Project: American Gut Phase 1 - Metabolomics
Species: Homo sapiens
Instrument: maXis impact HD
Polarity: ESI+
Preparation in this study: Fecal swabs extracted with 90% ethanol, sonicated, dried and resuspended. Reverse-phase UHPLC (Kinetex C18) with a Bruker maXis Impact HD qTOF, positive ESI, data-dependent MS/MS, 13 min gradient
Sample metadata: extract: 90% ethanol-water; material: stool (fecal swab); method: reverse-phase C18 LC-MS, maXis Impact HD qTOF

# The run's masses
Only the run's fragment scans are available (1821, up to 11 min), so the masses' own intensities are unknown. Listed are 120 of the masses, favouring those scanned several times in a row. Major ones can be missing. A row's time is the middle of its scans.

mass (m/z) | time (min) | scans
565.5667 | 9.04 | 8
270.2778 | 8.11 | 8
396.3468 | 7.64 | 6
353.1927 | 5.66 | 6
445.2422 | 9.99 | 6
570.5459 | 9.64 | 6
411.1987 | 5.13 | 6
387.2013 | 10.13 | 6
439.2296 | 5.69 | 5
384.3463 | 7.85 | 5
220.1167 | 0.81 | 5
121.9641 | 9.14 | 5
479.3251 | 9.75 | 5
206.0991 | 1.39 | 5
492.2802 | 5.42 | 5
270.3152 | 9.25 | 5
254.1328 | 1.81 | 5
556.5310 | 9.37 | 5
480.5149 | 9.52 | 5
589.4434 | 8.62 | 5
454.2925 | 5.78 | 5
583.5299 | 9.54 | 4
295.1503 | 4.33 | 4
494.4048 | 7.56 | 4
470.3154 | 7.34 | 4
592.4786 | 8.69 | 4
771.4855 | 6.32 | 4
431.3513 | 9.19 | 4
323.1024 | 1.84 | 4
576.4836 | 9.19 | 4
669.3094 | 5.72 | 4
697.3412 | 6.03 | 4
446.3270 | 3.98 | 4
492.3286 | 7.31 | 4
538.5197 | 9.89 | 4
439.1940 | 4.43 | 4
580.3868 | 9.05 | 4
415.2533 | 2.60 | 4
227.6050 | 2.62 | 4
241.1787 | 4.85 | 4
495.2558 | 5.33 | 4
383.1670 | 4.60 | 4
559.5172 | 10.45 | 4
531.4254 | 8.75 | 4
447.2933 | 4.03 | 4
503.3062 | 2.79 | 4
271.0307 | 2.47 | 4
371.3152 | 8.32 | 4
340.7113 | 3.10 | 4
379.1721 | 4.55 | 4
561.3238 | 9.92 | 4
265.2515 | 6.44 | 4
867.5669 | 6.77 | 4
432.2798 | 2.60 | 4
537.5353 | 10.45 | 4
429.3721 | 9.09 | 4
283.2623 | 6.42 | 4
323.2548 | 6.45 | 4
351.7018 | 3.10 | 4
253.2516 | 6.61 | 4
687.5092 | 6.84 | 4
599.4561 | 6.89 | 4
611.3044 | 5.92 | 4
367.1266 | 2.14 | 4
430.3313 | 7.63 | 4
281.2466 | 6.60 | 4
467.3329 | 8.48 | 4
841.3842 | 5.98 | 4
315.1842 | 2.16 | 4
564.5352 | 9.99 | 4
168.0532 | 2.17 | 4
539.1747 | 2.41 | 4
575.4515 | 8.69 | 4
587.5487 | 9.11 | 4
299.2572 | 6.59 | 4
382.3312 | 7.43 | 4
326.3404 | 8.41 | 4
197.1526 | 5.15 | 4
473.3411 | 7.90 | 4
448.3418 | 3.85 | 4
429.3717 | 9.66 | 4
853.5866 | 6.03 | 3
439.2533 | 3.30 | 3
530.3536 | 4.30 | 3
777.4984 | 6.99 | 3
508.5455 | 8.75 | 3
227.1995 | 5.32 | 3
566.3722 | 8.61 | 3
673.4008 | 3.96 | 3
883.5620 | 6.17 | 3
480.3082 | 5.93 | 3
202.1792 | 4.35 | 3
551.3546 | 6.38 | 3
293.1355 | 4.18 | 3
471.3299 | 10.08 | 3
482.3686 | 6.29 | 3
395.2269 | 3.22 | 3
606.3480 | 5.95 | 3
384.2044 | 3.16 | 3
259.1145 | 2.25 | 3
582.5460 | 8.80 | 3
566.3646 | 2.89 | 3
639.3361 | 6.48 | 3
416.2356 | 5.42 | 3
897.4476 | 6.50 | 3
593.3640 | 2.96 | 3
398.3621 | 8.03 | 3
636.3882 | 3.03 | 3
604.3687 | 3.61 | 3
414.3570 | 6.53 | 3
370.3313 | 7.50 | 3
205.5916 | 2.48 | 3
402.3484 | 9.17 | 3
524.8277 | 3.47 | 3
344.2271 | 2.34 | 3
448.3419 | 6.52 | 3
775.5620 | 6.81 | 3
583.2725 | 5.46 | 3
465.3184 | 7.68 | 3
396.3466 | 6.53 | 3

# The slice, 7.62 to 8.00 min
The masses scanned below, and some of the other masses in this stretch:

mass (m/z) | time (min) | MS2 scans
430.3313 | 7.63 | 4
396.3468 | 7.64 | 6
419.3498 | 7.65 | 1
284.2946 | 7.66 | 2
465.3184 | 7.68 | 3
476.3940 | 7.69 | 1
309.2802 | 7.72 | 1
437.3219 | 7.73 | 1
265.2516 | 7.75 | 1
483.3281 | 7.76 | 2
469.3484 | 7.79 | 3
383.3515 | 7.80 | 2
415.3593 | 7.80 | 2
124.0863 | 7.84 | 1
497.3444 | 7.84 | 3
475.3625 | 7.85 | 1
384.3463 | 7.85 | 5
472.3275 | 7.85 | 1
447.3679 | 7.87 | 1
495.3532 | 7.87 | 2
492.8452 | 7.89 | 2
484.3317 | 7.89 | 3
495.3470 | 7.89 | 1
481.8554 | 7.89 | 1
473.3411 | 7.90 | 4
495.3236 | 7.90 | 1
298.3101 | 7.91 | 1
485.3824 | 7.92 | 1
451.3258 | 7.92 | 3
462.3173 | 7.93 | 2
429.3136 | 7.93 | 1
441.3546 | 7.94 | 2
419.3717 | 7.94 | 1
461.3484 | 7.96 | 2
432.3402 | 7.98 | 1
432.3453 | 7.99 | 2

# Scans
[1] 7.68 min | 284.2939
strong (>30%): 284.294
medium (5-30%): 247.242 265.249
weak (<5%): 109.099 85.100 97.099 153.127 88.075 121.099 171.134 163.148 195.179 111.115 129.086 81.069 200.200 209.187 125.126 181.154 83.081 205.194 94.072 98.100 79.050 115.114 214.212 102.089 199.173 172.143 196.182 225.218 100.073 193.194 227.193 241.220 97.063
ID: Assigned product ions: 153.127 C10H17O+, 85.100 C6H13+. Ion formula probably C18H38NO+.

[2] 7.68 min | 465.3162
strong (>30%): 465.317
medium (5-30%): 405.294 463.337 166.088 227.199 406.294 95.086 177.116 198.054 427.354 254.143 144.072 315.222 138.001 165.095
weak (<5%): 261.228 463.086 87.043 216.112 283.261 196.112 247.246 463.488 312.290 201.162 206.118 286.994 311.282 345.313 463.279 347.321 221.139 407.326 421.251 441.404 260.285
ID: Precursor loses C2H4O2 to 405.294. Ion formula probably C25H46NaO6+. This scan alone may not settle the call.

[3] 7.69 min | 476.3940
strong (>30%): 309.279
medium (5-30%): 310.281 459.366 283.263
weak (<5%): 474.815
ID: Precursor loses NH3 to 459.366. Peaks explained: 459.366 C26H51O6+, 283.263 C18H35O2+. The ion is C26H54NO6+. Much of the strong signal is not assigned to this ion.

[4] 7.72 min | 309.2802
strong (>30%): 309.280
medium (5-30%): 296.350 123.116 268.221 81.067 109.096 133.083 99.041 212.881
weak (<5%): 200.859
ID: Ion formula probably C20H37O2+. This scan alone may not settle the call.

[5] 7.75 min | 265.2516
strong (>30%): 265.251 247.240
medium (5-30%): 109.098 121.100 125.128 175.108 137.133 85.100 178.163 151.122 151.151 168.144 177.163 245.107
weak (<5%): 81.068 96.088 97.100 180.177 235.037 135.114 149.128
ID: Precursor loses H2O to 247.240. Fragment formulas: 247.240 C18H31+, 177.163 C13H21+, 85.100 C6H13+. The ion is C18H33O+.

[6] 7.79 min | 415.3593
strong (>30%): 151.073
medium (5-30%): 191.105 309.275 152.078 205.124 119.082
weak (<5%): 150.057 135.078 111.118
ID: Ion formula probably C28H47O2+. This scan alone may not settle the call. Much of the strong signal is not assigned to this ion.

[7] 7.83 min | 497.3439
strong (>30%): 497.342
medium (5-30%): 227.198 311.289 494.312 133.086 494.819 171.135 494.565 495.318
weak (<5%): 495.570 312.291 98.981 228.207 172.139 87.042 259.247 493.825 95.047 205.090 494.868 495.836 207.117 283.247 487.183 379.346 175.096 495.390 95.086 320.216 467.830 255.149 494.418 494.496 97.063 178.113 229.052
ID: Small ions: 133.086 C6H13O3+, 95.086 C7H11+.

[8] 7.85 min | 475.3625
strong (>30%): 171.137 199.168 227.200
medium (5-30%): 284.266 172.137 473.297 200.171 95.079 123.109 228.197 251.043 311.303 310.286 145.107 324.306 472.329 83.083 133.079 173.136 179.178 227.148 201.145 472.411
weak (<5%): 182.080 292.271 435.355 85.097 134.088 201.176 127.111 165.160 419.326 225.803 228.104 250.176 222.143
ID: Assigned ions: 227.200 C14H27O2+, 199.168 C12H23O2+, 171.137 C10H19O2+. Ion formula probably C26H51O7+. Confidence 0.76.
Possible structures for C26H50O7 [M+H]+ (probability):
0.14 2-[2-[2-(2-octanoyloxyethoxy)ethoxy]ethoxy]ethyl decanoate, CCCCCCCCCC(=O)OCCOCCOCCOCCOC(=O)CCCCCCC
0.10 CCCCCCCCCC(=O)OCCOCCOCCOCCOC(=O)C(CC)CCCC
0.76 other

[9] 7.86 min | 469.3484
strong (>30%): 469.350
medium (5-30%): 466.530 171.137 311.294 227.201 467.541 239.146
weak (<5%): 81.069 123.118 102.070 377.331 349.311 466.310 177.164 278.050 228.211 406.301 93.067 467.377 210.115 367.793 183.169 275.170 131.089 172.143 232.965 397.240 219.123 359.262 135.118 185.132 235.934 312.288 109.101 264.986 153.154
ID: Small ions: 123.118 C9H15+, 109.101 C8H13+, 81.069 C6H9+.

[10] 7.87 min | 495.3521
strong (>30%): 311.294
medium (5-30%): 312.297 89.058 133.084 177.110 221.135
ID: Ion formula probably C24H52N2O6P+. This scan alone may not settle the call. Confidence 0.74.

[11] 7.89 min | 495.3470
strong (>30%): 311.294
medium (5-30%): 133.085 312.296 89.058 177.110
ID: Ion formula probably C30H48NaO4+. Another ion of the same compound would help confirm this. Confidence 0.82.

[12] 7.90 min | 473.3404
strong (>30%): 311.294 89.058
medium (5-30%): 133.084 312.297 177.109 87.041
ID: Tentatively Phylloquinone, CC(=CCC1=C(C)C(=O)c2ccccc2C1=O)CCCC(C)CCCC(C)CCCC(C)C or a related isomer (C31H46O2, [M+Na]+). This scan alone may not settle the call. Confidence 0.53.

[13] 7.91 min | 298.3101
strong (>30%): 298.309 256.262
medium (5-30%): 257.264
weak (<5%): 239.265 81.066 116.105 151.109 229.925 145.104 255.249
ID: Precursor loses C3H6 to 256.262. Ion C19H40NO+, likely [M+H]+ of C19H39NO; structure open. This scan alone may not settle the call. Confidence 0.79.

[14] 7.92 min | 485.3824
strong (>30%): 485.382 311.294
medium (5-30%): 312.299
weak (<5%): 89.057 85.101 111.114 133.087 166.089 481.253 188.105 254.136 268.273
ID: Ion formula probably C28H53O6+. This scan alone may not settle the call. Confidence 0.79.

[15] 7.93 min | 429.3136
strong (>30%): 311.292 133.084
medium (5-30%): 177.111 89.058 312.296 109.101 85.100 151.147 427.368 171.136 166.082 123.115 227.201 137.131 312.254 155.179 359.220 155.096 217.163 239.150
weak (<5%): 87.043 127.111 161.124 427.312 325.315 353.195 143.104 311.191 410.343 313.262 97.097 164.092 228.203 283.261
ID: Ion formula probably C26H41N2O3+. This scan alone may not settle the call.

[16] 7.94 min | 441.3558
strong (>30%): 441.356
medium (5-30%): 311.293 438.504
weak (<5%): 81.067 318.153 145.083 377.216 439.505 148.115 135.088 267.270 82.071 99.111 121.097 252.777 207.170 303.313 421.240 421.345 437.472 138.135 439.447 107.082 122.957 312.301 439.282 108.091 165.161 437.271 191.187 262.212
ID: Ion formula probably C26H49O5+. This scan alone may not settle the call.

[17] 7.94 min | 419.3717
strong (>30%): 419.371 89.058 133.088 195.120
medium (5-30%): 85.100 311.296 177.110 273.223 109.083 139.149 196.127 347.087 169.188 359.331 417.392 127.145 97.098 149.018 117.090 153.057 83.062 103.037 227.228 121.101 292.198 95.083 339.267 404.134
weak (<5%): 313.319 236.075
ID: Ion formula probably C24H51O5+. This scan alone may not settle the call. Much of the strong signal is not assigned to this ion.

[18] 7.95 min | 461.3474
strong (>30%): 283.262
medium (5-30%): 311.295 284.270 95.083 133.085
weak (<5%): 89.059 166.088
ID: Ion formula probably C25H49O7+. This scan alone may not settle the call. Confidence 0.71.
Possible structures for C25H48O7 [M+H]+ (probability):
0.09 CCCCCCCCCCCCCCCC(=O)OCCOCCOCCOCC(=O)OC
0.07 CCCCCCCCCCCCCCCC(=O)OCCOCCOCCOCCC(=O)O
0.84 other

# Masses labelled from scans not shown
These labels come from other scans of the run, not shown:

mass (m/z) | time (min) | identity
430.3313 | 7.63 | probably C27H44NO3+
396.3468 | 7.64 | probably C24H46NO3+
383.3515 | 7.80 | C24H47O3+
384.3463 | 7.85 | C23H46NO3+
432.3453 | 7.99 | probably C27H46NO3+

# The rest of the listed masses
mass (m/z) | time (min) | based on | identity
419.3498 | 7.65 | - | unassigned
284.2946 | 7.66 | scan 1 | tentatively C18H38NO+
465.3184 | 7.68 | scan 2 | tentatively C25H46NaO6+
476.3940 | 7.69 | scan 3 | probably C26H54NO6+ (the spectrum may be mixed)
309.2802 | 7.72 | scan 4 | tentatively C20H37O2+
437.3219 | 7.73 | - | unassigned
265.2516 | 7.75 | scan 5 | probably C18H33O+
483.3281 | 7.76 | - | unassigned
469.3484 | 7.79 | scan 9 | unassigned
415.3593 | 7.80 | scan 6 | tentatively C28H47O2+ (the spectrum may be mixed)
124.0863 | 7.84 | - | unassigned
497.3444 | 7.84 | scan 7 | unassigned
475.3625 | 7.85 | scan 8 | tentatively C26H51O7+
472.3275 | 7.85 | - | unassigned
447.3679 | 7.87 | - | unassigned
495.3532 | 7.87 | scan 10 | tentatively C24H52N2O6P+
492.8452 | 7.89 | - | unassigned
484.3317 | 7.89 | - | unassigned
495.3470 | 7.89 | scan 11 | tentatively C30H48NaO4+
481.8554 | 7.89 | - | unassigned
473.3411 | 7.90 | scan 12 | tentatively Phylloquinone or an isomer, C31H46O2 [M+Na]+
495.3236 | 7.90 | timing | probably [M+2Na-H]+ of the molecule that gives 473.3411 (tentatively Phylloquinone or an isomer)
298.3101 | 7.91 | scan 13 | probably C19H39NO [M+H]+
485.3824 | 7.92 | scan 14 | tentatively C28H53O6+
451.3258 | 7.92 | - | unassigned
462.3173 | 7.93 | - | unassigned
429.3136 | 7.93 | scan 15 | tentatively C26H41N2O3+
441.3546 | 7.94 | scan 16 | tentatively C26H49O5+
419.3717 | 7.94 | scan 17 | tentatively C24H51O5+ (the spectrum may be mixed)
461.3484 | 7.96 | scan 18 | tentatively C25H49O7+
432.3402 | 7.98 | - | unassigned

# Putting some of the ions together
- At 7.90 min, 2 masses probably come from one molecule, tentatively Phylloquinone or an isomer (C31H46O2): 473.3411 [M+Na]+ and 495.3236 [M+2Na-H]+.